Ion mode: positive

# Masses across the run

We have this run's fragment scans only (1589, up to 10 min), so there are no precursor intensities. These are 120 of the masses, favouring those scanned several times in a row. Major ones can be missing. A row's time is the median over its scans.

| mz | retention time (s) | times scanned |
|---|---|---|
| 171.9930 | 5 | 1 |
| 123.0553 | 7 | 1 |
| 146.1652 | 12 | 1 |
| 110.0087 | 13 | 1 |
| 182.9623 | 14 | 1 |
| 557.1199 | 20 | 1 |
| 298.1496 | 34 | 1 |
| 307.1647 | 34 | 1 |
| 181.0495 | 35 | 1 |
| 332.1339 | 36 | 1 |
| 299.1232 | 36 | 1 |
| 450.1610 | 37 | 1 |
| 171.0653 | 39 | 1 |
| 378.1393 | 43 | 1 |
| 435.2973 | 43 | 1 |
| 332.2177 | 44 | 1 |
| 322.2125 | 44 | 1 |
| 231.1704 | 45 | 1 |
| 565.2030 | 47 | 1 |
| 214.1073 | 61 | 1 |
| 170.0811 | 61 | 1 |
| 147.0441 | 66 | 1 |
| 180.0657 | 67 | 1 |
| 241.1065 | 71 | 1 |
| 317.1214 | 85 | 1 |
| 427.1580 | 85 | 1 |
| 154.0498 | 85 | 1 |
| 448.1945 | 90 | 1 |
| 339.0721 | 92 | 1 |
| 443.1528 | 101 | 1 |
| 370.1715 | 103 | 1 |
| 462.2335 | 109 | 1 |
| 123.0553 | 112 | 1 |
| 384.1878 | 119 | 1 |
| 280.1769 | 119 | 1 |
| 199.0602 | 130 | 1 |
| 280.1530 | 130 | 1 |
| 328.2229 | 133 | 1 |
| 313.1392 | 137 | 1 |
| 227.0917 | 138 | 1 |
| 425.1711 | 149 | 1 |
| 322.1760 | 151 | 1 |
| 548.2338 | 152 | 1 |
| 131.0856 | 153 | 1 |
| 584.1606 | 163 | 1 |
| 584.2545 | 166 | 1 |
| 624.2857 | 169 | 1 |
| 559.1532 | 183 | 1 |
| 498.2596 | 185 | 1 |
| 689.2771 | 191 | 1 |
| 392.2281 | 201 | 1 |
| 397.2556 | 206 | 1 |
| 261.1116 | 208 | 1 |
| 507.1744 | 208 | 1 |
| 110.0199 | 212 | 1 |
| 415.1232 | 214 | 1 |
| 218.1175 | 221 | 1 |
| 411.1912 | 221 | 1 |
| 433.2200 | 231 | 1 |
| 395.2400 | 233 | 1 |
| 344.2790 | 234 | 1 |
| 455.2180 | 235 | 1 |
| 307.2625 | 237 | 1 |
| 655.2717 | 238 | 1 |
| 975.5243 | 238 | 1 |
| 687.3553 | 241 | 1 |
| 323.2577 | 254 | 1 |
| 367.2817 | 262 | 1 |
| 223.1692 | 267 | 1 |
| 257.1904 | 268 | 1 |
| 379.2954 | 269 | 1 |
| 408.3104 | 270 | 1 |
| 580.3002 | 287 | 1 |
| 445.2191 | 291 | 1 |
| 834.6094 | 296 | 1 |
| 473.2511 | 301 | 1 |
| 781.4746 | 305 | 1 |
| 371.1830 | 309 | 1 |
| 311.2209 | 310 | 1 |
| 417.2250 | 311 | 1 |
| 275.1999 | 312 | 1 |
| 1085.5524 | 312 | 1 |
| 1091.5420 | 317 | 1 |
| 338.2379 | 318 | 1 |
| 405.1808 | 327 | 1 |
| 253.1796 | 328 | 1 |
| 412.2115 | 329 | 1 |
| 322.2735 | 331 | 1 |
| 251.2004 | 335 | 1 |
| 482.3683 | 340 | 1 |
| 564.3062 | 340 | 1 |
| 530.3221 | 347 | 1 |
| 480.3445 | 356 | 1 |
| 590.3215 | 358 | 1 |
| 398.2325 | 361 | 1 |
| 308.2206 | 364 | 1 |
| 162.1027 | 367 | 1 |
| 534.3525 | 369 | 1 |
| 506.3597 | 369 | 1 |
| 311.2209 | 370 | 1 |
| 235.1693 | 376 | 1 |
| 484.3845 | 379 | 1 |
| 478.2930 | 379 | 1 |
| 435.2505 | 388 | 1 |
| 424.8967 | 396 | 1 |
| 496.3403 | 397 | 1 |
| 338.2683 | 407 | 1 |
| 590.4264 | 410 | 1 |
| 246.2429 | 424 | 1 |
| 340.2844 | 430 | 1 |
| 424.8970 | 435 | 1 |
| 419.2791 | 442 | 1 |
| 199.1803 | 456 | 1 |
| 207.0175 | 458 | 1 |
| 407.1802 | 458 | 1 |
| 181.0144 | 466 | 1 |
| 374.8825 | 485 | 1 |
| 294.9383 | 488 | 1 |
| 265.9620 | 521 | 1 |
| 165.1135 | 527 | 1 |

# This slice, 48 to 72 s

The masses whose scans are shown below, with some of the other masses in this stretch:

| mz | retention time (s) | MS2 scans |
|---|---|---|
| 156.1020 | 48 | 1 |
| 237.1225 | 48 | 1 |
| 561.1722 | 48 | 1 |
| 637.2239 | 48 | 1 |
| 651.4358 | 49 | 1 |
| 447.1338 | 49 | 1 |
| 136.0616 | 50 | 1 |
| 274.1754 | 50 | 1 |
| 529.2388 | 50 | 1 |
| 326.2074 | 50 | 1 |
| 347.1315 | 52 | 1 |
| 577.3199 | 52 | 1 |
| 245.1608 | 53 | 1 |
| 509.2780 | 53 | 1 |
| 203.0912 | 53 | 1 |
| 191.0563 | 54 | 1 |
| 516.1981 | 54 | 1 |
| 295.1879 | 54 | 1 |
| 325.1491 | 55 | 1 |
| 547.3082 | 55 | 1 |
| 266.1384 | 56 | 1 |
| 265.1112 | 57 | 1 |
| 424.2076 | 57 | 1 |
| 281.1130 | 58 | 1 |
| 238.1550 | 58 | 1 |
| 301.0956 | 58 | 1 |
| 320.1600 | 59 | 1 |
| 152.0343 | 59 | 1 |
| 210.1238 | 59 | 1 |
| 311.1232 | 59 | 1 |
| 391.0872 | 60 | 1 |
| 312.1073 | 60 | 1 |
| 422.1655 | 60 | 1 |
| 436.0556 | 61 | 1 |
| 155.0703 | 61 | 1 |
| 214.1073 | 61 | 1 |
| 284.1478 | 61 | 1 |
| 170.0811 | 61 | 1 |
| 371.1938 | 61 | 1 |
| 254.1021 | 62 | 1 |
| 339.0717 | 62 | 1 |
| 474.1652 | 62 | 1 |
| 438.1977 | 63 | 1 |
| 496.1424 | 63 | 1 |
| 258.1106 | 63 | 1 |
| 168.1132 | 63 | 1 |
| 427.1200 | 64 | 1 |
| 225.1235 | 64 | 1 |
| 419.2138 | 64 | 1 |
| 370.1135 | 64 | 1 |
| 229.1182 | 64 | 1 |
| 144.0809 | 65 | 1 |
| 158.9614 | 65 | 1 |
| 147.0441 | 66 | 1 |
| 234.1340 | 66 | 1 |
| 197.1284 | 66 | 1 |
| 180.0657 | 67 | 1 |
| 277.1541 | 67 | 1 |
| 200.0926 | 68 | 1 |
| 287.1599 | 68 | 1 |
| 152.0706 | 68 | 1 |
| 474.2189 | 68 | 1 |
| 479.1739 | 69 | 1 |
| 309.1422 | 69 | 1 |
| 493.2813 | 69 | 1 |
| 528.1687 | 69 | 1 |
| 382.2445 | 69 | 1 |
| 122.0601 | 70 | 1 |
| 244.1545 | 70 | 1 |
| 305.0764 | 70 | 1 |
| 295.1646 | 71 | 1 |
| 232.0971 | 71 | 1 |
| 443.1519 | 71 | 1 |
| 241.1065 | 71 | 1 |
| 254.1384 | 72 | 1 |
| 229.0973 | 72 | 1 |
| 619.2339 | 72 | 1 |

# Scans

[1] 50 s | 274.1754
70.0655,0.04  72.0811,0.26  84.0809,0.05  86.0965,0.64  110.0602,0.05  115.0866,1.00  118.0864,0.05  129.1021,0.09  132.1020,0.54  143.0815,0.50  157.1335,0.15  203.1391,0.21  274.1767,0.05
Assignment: Likely formula C12H23N3O4 ([M+H]+, ion C12H24N3O4+).
Peak formulas, by exact mass: 274.1767 C12H24N3O4+ (precursor); 203.1391 C9H19N2O3+ (loss of C3H5NO); 157.1335 C8H17N2O+ (loss of C4H7NO3); 143.0815 C6H11N2O2+ (loss of C6H13NO2); 132.1020 C6H14NO2+ (loss of C6H10N2O2); 129.1021 C6H13N2O+ (loss of C6H11NO3); 118.0864 C5H12NO2+ (loss of C7H12N2O2); 115.0866 C5H11N2O+ (loss of C7H13NO3); 110.0602 C6H8NO+ (loss of C6H16N2O3); 86.0965 C5H12N+ (loss of C7H12N2O4); 84.0809 C5H10N+ (loss of C7H14N2O4); 72.0811 C4H10N+; 70.0655 C4H8N+

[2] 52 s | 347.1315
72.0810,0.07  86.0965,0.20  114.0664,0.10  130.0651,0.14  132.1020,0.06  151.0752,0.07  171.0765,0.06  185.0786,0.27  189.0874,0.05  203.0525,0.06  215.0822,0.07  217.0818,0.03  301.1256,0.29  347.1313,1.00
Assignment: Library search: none. Ranked ion formulas (unconfirmed): C11H19N6O7+, score 0.10. Precursor loses CH2O2 to 301.1256, C6H10O5 to 185.0786. Small ions: 171.0765 C7H11N2O3+, 132.1020 C6H14NO2+, 130.0651 C9H8N+, 86.0965 C5H12N+, 72.0810 C4H10N+.

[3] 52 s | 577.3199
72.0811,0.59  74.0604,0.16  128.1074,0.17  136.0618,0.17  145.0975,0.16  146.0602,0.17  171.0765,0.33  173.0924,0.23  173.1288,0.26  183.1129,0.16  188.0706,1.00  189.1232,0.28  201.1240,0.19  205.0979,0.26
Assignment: Best ion formula, uncertain: C24H45N6O10+. Another ion of the same compound would help confirm this.
Peak formulas, by exact mass: 205.0979 C11H13N2O2+; 201.1240 C9H17N2O3+; 189.1232 C8H17N2O3+; 188.0706 C11H10NO2+; 183.1129 C9H15N2O2+; 173.1288 C8H17N2O2+; 173.0924 C7H13N2O3+; 171.0765 C7H11N2O3+; 146.0602 C9H8NO+; 145.0975 C6H13N2O2+; 136.0618 C5H6N5+; 128.1074 C7H14NO+; 74.0604 C3H8NO+; 72.0811 C4H10N+

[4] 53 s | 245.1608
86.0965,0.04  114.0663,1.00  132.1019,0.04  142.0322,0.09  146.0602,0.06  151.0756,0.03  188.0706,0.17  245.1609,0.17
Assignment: Likely formula C10H20N4O3 ([M+H]+, ion C10H21N4O3+). Class: Carboxylic acids and derivatives.
Candidates for C10H20N4O3 [M+H]+, with the chance of each: 10% CCC(C)C(NC(=O)CN(C)C(=N)N)C(=O)O; 10% CC(C)CC(NC(=O)CN(C)C(=N)N)C(=O)O; 80% none of these
Peak formulas, by exact mass: 245.1609 C10H21N4O3+ (precursor); 132.1019 C6H14NO2+ (loss of C4H7N3O); 114.0663 C4H8N3O+ (loss of C6H13NO2)

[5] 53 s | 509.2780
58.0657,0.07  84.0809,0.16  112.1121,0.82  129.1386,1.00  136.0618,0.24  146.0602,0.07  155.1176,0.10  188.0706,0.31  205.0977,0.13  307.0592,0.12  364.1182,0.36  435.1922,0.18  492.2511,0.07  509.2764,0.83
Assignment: Likely formula C28H36N4O5 ([M+H]+, ion C28H37N4O5+).
Peak formulas, by exact mass: 509.2764 C28H37N4O5+ (precursor); 492.2511 C28H34N3O5+ (loss of NH3); 435.1922 C25H27N2O5+ (loss of C3H10N2); 364.1182 C21H18NO5+ (loss of C7H19N3); 307.0592 C18H11O5+; 205.0977 C11H13N2O2+; 188.0706 C11H10NO2+; 155.1176 C8H15N2O+; 146.0602 C9H8NO+; 129.1386 C7H17N2+; 112.1121 C7H14N+; 84.0809 C5H10N+; 58.0657 C3H8N+

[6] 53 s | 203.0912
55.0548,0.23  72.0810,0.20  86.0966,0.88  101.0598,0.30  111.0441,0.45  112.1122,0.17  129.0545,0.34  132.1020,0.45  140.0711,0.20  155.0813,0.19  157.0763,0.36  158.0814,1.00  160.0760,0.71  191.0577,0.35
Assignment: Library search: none. Formula: undetermined. Small ions: 158.0814 C7H12NO3+, 157.0763 C10H9N2+, 140.0711 C7H10NO2+, 111.0441 C6H7O2+, 101.0598 C5H9O2+, 72.0810 C4H10N+, 55.0548 C4H7+.

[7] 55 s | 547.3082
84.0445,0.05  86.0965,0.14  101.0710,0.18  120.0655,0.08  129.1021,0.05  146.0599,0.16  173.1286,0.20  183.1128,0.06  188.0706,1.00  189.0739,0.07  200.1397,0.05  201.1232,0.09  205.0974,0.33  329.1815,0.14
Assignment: Best ion formula, uncertain: C23H43N6O9+.
Peak formulas, by exact mass: 205.0974 C11H13N2O2+; 201.1232 C9H17N2O3+; 200.1397 C9H18N3O2+; 188.0706 C11H10NO2+; 183.1128 C9H15N2O2+; 173.1286 C8H17N2O2+; 146.0599 C9H8NO+; 129.1021 C6H13N2O+; 120.0655 C4H10NO3+; 101.0710 C4H9N2O+; 86.0965 C5H12N+; 84.0445 C4H6NO+

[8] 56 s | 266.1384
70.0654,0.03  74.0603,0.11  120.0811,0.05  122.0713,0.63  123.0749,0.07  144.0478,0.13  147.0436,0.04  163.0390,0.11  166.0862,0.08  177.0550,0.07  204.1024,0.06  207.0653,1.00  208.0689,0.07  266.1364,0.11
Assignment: Likely formula C14H20NO4 ([M]+, ion C14H20NO4+).
Candidates for C14H20NO4 [M]+, with the chance of each: 29% Caffeoylcholine, C[N+](C)(C)CCOC(=O)C=Cc1ccc(O)c(O)c1; 71% none of these
Peak formulas, by exact mass: 266.1364 C14H20NO4+ (precursor); 207.0653 C11H11O4+ (loss of C3H9N); 204.1024 C12H14NO2+ (loss of C2H6O2); 177.0550 C10H9O3+ (loss of C4H11NO); 166.0862 C9H12NO2+ (loss of C5H8O2); 163.0390 C9H7O3+ (loss of C5H13NO); 120.0811 C8H10N+ (loss of C6H10O4); 74.0603 C3H8NO+ (loss of C11H12O3)

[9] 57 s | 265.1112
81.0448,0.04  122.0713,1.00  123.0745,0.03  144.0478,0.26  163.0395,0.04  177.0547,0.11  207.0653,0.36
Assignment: Composition C12H17N4OS+; not identified further. Class: Diazines.
Peak formulas, by exact mass: 144.0478 C6H10NOS+ (loss of C6H7N3); 122.0713 C6H8N3+ (loss of C6H9NOS)

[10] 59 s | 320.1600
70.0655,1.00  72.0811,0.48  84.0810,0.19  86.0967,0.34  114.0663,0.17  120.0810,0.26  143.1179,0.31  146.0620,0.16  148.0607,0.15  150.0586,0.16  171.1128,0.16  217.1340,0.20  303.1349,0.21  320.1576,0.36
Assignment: Best ion formula, uncertain: C16H22N3O4+. Another ion of the same compound would help confirm this.
Peak formulas, by exact mass: 320.1576 C16H22N3O4+ (precursor); 303.1349 C16H19N2O4+ (loss of NH3); 217.1340 C13H17N2O+ (loss of C3H5NO3); 171.1128 C8H15N2O2+ (loss of C8H7NO2); 148.0607 C5H10NO4+ (loss of C11H12N2); 143.1179 C7H15N2O+ (loss of C9H7NO3); 120.0810 C8H10N+; 114.0663 C4H8N3O+; 86.0967 C5H12N+; 84.0810 C5H10N+; 72.0811 C4H10N+; 70.0655 C4H8N+

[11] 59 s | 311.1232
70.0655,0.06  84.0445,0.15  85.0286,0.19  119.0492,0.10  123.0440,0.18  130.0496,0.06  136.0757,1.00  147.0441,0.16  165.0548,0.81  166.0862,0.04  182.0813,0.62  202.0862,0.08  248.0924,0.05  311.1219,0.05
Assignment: [M+H]+ of Glutamyltyrosine (C14H18N2O6); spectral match. NC(CCC(O)=NC(Cc1ccc(O)cc1)C(=O)O)C(=O)O A positional isomer or stereoisomer could give the same spectrum. Class: Organic acids and derivatives > Carboxylic acids and derivatives.
Peak formulas, by exact mass: 311.1219 C14H19N2O6+ (precursor); 248.0924 C13H14NO4+ (loss of CH5NO2); 202.0862 C12H12NO2+ (loss of C2H7NO4); 182.0813 C9H12NO3+ (loss of C5H7NO3); 165.0548 C9H9O3+ from *C(Cc1ccc(O)cc1)C(=O)O; 147.0441 C9H7O2+ (loss of C5H12N2O4); 136.0757 C8H10NO+ tyrosine immonium; 130.0496 C5H8NO3+ (loss of C9H11NO3); 123.0440 C7H7O2+ (loss of C7H12N2O4); 119.0492 C8H7O+ (loss of C6H12N2O5); 84.0445 C4H6NO+

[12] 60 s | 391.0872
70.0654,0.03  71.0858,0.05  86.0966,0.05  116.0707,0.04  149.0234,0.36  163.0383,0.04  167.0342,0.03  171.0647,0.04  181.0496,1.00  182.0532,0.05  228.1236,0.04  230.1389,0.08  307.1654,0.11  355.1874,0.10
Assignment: Likely formula C15H18O12 ([M+H]+, ion C15H19O12+).
Candidates for C15H18O12 [M+H]+, with the chance of each: 16% COc1cc(C(=O)OC(C(=O)O)C(O)C(O)C(O)C(=O)O)cc(OC)c1O (in silico); 4% COc1cc(C(=O)O)cc(OC)c1OC(=O)C(O)C(O)C(O)C(O)C(=O)O (in silico); 3% COC(=O)C(O)C(O)C(O)C(OC(=O)c1c(C)cc(O)c(O)c1O)C(=O)O; 77% none of these
Peak formulas, by exact mass: 181.0496 C9H9O4+; 171.0647 C8H11O4+; 149.0234 C8H5O3+; 71.0858 C5H11+

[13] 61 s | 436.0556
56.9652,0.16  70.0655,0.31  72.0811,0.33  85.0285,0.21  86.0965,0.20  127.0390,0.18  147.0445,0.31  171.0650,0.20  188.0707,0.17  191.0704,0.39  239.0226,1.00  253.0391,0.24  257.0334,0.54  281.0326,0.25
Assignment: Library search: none. Formula: undetermined. Small ions: 127.0390 C6H7O3+, 86.0965 C5H12N+, 85.0285 C4H5O2+, 72.0811 C4H10N+, 70.0655 C4H8N+.

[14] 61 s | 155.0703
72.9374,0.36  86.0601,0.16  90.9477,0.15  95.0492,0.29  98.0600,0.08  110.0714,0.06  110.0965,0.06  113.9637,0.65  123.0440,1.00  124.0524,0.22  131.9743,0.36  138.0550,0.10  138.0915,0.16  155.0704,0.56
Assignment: Composition C8H11O3+; not identified further. Another ion of the same compound would help confirm this.

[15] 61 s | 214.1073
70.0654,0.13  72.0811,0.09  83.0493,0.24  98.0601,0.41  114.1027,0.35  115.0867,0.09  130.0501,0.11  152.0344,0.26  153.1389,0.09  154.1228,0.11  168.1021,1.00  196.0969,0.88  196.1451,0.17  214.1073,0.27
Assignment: Composition C10H16NO4+; not identified further.
Peak formulas, by exact mass: 214.1073 C10H16NO4+ (precursor); 196.0969 C10H14NO3+ (loss of H2O); 168.1021 C9H14NO2+ (loss of CH2O2); 152.0344 C7H6NO3+; 130.0501 C5H8NO3+ (loss of C5H8O); 98.0601 C5H8NO+ (loss of C5H8O3); 83.0493 C5H7O+ (loss of C5H9NO3); 72.0811 C4H10N+ (loss of C6H6O4); 70.0654 C4H8N+ (loss of C6H8O4)

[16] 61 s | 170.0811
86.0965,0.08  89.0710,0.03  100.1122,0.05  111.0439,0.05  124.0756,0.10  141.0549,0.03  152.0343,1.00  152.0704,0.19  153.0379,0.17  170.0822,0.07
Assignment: Likely formula C8H11NO3 ([M+H]+, ion C8H12NO3+). Much of the strong signal is not assigned to this ion.

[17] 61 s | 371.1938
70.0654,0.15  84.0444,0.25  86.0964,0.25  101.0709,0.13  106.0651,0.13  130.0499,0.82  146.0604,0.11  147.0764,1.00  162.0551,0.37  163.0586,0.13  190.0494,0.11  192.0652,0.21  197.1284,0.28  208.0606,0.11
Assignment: Likely formula C16H26N4O6 ([M+H]+, ion C16H27N4O6+). Class: Carboxylic acids and derivatives.
Candidates for C16H26N4O6 [M+H]+, with the chance of each: 7% CC(C)CC(NC(=O)C1CCC(=O)N1)C(=O)NC(CCC(N)=O)C(=O)O (in silico); 5% CCC(C)C(NC(=O)C1CCC(=O)N1)C(=O)NC(CCC(N)=O)C(=O)O (in silico); 88% none of these
Peak formulas, by exact mass: 208.0606 C10H10NO4+ (loss of C6H17N3O2); 197.1284 C10H17N2O2+ (loss of C6H10N2O4); 192.0652 C10H10NO3+ (loss of C6H17N3O3); 190.0494 C10H8NO3+; 162.0551 C9H8NO2+; 147.0764 C5H11N2O3+; 146.0604 C9H8NO+; 130.0499 C5H8NO3+; 106.0651 C7H8N+; 101.0709 C4H9N2O+; 86.0964 C5H12N+; 84.0444 C4H6NO+; 70.0654 C4H8N+

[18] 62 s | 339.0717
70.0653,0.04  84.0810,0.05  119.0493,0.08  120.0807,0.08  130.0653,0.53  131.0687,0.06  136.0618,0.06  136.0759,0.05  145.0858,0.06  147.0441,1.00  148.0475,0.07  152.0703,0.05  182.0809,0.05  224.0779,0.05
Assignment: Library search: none. Formula: undetermined. Small ions: 130.0653 C9H8N+, 120.0807 C8H10N+, 84.0810 C5H10N+.

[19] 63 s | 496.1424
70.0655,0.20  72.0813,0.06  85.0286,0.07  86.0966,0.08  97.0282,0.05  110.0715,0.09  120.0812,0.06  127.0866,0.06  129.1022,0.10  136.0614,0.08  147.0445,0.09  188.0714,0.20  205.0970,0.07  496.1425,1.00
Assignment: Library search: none. Formula: undetermined. Small ions: 127.0866 C6H11N2O+, 120.0812 C8H10N+, 86.0966 C5H12N+, 85.0286 C4H5O2+, 72.0813 C4H10N+, 70.0655 C4H8N+.

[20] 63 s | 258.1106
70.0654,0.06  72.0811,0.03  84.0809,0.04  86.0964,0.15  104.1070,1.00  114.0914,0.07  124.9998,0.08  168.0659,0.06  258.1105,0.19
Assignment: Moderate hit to Glycero-3-phosphocholine, C[N+](C)(C)CCOP(=O)(O)OCC(O)CO; C8H21NO6P as [M]+. The formula is firmer than the structure. Belongs to Lipids and lipid-like molecules > Glycerophospholipids.
Peak formulas, by exact mass: 258.1105 C8H21NO6P+ (precursor); 124.9998 C2H6O4P+ (loss of C6H15NO2); 104.1070 C5H14NO+ (loss of C3H7O5P); 86.0964 C5H12N+ (loss of C3H9O6P)

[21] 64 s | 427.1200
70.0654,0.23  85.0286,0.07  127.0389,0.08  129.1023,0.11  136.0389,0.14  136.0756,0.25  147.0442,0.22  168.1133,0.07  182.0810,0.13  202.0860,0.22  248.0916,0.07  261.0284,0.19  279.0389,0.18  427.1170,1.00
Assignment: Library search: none. Formula: undetermined. Small ions: 129.1023 C6H13N2O+, 85.0286 C4H5O2+, 70.0654 C4H8N+.

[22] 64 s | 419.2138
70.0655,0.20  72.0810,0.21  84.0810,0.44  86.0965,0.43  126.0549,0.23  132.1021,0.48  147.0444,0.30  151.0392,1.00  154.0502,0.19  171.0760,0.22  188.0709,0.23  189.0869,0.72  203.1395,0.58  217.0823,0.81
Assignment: Likely formula C17H30N4O8 ([M+H]+, ion C17H31N4O8+).
Peak formulas, by exact mass: 217.0823 C8H13N2O5+; 203.1395 C9H19N2O3+; 189.0869 C7H13N2O4+; 188.0709 C11H10NO2+; 171.0760 C7H11N2O3+; 154.0502 C7H8NO3+; 151.0392 C8H7O3+; 147.0444 C9H7O2+; 132.1021 C6H14NO2+; 126.0549 C6H8NO2+; 86.0965 C5H12N+; 84.0810 C5H10N+; 72.0810 C4H10N+; 70.0655 C4H8N+

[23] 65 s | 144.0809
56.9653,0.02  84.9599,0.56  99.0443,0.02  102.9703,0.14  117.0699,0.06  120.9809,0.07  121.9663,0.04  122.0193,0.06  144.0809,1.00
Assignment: Best ion formula, uncertain: C10H10N+.

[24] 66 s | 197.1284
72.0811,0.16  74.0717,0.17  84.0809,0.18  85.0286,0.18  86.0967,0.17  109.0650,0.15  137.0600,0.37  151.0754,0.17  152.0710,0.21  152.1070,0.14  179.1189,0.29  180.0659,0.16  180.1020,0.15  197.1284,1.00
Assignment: Composition C10H17N2O2+; not identified further. May be an in-source fragment.
Peak formulas, by exact mass: 197.1284 C10H17N2O2+ (precursor); 180.1020 C10H14NO2+ (loss of NH3); 179.1189 C10H15N2O+ (loss of H2O); 152.1070 C9H14NO+ (loss of CH3NO); 152.0710 C8H10NO2+ (loss of C2H7N); 151.0754 C9H11O2+ (loss of CH6N2); 137.0600 C8H9O2+ (loss of C2H8N2); 109.0650 C7H9O+ (loss of C3H8N2O); 86.0967 C5H12N+ (loss of C5H5NO2); 85.0286 C4H5O2+ (loss of C6H12N2); 84.0809 C5H10N+ (loss of C5H7NO2); 72.0811 C4H10N+ (loss of C6H7NO2)

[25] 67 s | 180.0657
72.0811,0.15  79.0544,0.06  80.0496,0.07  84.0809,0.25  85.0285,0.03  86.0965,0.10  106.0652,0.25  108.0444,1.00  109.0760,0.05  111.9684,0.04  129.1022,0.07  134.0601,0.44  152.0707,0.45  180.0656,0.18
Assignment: Composition C9H10NO3+; not identified further.
Peak formulas, by exact mass: 180.0656 C9H10NO3+ (precursor); 152.0707 C8H10NO2+ (loss of CO); 134.0601 C8H8NO+ (loss of CH2O2); 108.0444 C6H6NO+ (loss of C3H4O2); 106.0652 C7H8N+ (loss of C2H2O3); 80.0496 C5H6N+ (loss of C4H4O3); 79.0544 C6H7+ (loss of C3H3NO3)

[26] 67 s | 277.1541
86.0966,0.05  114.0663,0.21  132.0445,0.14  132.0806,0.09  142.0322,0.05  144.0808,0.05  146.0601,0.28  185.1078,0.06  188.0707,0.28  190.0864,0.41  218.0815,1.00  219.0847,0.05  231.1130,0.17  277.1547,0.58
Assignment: Best ion formula, uncertain: C15H21N2O3+.
Peak formulas, by exact mass: 277.1547 C15H21N2O3+ (precursor); 231.1130 C13H15N2O2+ (loss of C2H6O); 218.0815 C12H12NO3+ (loss of C3H9N); 190.0864 C11H12NO2+ (loss of C4H9NO); 188.0707 C11H10NO2+ (loss of C4H11NO); 185.1078 C12H13N2+ (loss of C3H8O3); 146.0601 C9H8NO+ (loss of C6H13NO2); 144.0808 C10H10N+ (loss of C5H11NO3); 132.0806 C9H10N+ (loss of C6H11NO3); 132.0445 C8H6NO+ (loss of C7H15NO2); 86.0966 C5H12N+ (loss of C10H9NO3)

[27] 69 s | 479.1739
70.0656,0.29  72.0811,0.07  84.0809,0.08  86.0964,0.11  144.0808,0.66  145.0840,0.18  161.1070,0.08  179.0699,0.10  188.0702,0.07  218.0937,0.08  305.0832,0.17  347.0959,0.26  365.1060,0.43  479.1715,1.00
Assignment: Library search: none. Ranked ion formulas (unconfirmed): C16H27N6O11+, score 0.17. Small ions: 161.1070 C10H13N2+, 144.0808 C10H10N+, 86.0964 C5H12N+, 84.0809 C5H10N+, 72.0811 C4H10N+, 70.0656 C4H8N+.

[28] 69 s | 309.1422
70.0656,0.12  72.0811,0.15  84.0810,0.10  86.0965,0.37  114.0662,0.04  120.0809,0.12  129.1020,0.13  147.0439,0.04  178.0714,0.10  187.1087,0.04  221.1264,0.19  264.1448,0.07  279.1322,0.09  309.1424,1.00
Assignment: Best ion formula, uncertain: C13H22N2NaO5+. Class: Carboxylic acids and derivatives.
Peak formulas, by exact mass: 309.1424 C13H22N2NaO5+ (precursor); 279.1322 C12H20N2NaO4+ (loss of CH2O); 221.1264 C10H18N2NaO2+ (loss of C3H4O3); 178.0714 C6H12NO5+ (loss of C7H10NNa); 147.0439 C9H7O2+; 129.1020 C6H13N2O+ (loss of C7H9NaO4); 120.0809 C8H10N+ (loss of C5H12NNaO5); 86.0965 C5H12N+; 84.0810 C5H10N+; 72.0811 C4H10N+; 70.0656 C4H8N+

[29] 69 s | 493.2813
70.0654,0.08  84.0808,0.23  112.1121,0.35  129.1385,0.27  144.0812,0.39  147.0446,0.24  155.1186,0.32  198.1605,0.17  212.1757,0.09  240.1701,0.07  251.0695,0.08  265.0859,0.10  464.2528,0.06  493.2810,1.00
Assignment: Tentatively O=C1C2c3cc(ccc3OC2c2ccc(O)cc2)C2CC(O)=NCCCN1CCCCNCCCN2 or a related isomer (C28H36N4O4, [M+H]+). Class: 2-arylbenzofuran flavonoids.
Candidates for C28H36N4O4 [M+H]+, with the chance of each: 36% O=C1C2c3cc(ccc3OC2c2ccc(O)cc2)C2CC(O)=NCCCN1CCCCNCCCN2; 12% O=C1CC2NCCCNCCCCN(CCCN1)C(=O)C1c3c(cccc32)OC1c1ccc(O)cc1; 9% O=C1CC2NCCCNCCCCN(CCCN1)C(=O)C=Cc1ccc(O)c(c1)Oc1ccc2cc1; 6% O=C1CC2NCCCCNCCCN(CCCN1)C(=O)C1c3cc2ccc3OC1c1ccc(O)cc1; 37% none of these
Peak formulas, by exact mass: 493.2810 C28H37N4O4+ (precursor); 464.2528 C27H34N3O4+ (loss of CH3N); 265.0859 C17H13O3+; 251.0695 C16H11O3+; 240.1701 C12H22N3O2+; 212.1757 C11H22N3O+; 198.1605 C10H20N3O+; 155.1186 C8H15N2O+; 147.0446 C9H7O2+; 144.0812 C10H10N+; 129.1385 C7H17N2+; 112.1121 C7H14N+; 84.0808 C5H10N+; 70.0654 C4H8N+

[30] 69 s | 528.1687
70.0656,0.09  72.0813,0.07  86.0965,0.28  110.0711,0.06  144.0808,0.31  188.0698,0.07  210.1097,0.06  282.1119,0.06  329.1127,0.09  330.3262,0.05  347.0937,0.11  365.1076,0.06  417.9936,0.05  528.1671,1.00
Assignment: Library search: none. Formula: undetermined. Small ions: 144.0808 C10H10N+, 110.0711 C5H8N3+, 86.0965 C5H12N+, 72.0813 C4H10N+, 70.0656 C4H8N+.

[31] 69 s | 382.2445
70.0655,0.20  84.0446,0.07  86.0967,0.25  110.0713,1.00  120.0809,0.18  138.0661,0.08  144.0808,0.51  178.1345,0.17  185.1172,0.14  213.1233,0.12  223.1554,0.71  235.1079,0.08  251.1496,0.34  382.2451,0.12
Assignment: Tentatively CCC(C)C(NC(=O)C(Cc1cnc[nH]1)NC(=O)C(N)CC(C)C)C(=O)O or a related isomer (C18H31N5O4, [M+H]+). Class: Polypeptides.
Peak formulas, by exact mass: 382.2451 C18H32N5O4+ (precursor); 251.1496 C12H19N4O2+ (loss of C6H13NO2); 235.1079 C12H15N2O3+ (loss of C6H17N3O); 223.1554 C11H19N4O+ (loss of C7H13NO3); 213.1233 C10H17N2O3+ (loss of C8H15N3O); 185.1172 C10H17O3+ (loss of C8H15N5O); 178.1345 C10H16N3+; 144.0808 C10H10N+; 138.0661 C6H8N3O+; 120.0809 C8H10N+; 110.0713 C5H8N3+; 86.0967 C5H12N+; 84.0446 C4H6NO+; 70.0655 C4H8N+

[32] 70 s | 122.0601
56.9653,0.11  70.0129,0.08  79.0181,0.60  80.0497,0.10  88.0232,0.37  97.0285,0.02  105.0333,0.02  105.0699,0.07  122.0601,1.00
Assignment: Best ion formula, uncertain: C7H8NO+. The call may need more than this one scan.
Candidates for C7H7NO [M+H]+, with the chance of each: 14% Benzamide, NC(=O)c1ccccc1; 4% 7-oxabicyclo[4.1.0]hept-3-ene-3-carbonitrile, N#CC1=CCC2OC2C1; 82% none of these
Peak formulas, by exact mass: 122.0601 C7H8NO+ (precursor); 80.0497 C5H6N+ (loss of C2H2O); 79.0181 C5H3O+ (loss of C2H5N)

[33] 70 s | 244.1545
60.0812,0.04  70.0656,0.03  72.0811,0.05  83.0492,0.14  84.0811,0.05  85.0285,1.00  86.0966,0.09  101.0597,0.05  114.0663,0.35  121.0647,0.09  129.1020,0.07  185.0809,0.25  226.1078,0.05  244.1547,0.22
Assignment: Lipid: CAR 5:1 (C12H21NO4, [M+H]+). Double-bond position and branching are not determined.
Peak formulas, by exact mass: 244.1547 C12H22NO4+ (precursor); 185.0809 C9H13O4+ (loss of C3H9N); 121.0647 C8H9O+; 101.0597 C5H9O2+ (loss of C7H13NO2); 86.0966 C5H12N+ (loss of C7H10O4); 85.0285 C4H5O2+ (loss of C8H17NO2); 84.0811 C5H10N+ (loss of C7H12O4); 83.0492 C5H7O+ (loss of C7H15NO3); 72.0811 C4H10N+ (loss of C8H12O4); 60.0812 C3H10N+ (loss of C9H12O4)

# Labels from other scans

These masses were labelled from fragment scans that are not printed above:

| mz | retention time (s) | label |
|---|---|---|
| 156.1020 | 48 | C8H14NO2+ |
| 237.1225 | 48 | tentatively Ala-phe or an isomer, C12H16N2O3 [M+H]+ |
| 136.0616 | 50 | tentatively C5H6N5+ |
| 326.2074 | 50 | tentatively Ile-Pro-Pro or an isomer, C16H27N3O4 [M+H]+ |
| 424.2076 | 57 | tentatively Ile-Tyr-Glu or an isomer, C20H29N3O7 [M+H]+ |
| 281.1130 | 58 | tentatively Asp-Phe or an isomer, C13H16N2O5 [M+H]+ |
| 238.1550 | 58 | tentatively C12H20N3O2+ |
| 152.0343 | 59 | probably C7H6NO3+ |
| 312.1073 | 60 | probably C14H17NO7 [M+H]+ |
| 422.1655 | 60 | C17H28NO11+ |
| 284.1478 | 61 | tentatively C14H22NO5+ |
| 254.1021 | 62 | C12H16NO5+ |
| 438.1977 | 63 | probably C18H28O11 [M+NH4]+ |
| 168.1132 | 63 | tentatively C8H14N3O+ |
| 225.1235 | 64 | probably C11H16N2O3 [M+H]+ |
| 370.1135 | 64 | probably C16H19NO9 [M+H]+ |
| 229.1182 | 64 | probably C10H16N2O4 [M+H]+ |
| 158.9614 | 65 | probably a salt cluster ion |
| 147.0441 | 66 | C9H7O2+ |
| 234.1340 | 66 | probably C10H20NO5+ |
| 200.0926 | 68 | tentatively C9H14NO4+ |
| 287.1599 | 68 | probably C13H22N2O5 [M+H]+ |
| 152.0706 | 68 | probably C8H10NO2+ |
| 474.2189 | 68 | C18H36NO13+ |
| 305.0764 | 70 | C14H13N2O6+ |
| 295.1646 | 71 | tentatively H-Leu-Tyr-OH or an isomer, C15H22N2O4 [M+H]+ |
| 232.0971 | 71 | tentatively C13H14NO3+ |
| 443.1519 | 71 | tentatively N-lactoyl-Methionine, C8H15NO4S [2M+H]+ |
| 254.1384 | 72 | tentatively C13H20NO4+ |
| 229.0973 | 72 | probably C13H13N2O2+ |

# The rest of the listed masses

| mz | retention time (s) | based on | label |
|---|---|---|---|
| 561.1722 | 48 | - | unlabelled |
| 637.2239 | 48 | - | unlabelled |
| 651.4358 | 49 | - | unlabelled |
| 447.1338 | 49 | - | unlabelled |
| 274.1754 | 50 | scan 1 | probably C12H23N3O4 [M+H]+ |
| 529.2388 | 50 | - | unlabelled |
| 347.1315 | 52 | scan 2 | unlabelled |
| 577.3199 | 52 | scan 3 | tentatively C24H45N6O10+ |
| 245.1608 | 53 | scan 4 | probably C10H20N4O3 [M+H]+ |
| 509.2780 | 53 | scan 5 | probably C28H36N4O5 [M+H]+ |
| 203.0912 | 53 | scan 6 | unlabelled |
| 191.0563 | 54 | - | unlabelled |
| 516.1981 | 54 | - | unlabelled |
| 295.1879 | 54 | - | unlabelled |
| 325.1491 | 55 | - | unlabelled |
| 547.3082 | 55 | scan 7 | tentatively C23H43N6O9+ |
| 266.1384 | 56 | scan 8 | probably C14H20NO4 [M]+ |
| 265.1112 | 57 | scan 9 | C12H17N4OS+ |
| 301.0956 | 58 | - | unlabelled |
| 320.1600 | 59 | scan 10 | tentatively C16H22N3O4+ |
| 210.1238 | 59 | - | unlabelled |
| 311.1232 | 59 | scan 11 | putatively Glutamyltyrosine, C14H18N2O6 [M+H]+ |
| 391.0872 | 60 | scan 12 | probably C15H18O12 [M+H]+ |
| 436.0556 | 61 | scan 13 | unlabelled |
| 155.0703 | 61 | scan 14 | probably C8H11O3+ |
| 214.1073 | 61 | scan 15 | C10H16NO4+ |
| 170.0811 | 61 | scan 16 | probably C8H11NO3 [M+H]+ (the spectrum may be mixed) |
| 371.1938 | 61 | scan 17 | probably C16H26N4O6 [M+H]+ |
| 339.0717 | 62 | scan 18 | unlabelled |
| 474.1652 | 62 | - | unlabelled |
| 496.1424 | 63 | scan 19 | unlabelled |
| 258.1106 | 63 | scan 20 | tentatively Glycero-3-phosphocholine or an isomer, C8H21NO6P [M]+ |
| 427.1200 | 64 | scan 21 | unlabelled |
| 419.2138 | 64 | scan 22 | probably C17H30N4O8 [M+H]+ |
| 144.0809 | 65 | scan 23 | tentatively C10H10N+ |
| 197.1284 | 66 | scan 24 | C10H17N2O2+ |
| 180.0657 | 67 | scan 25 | C9H10NO3+ |
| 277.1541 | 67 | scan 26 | tentatively C15H21N2O3+ |
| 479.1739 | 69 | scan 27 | unlabelled |
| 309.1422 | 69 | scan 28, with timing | probably [M+Na]+ of the molecule that gives 287.1599 (C13H22N2O5) |
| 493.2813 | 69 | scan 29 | tentatively O=C1C2c3cc(ccc3OC2c2ccc(O)cc2)C2CC(O)=NCCCN1CCCCNCCCN2 or an isomer, C28H36N4O4 [M+H]+ |
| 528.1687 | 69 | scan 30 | unlabelled |
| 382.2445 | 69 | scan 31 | tentatively CCC(C)C(NC(=O)C(Cc1cnc[nH]1)NC(=O)C(N)CC(C)C)C(=O)O or an isomer, C18H31N5O4 [M+H]+ |
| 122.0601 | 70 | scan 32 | tentatively C7H8NO+ |
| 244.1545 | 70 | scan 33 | CAR 5:1, C12H21NO4 [M+H]+ |
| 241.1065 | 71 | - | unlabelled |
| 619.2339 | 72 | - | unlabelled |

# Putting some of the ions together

- At 68 s, 2 masses probably come from one molecule, C13H22N2O5: 287.1599 [M+H]+ and 309.1422 [M+Na]+.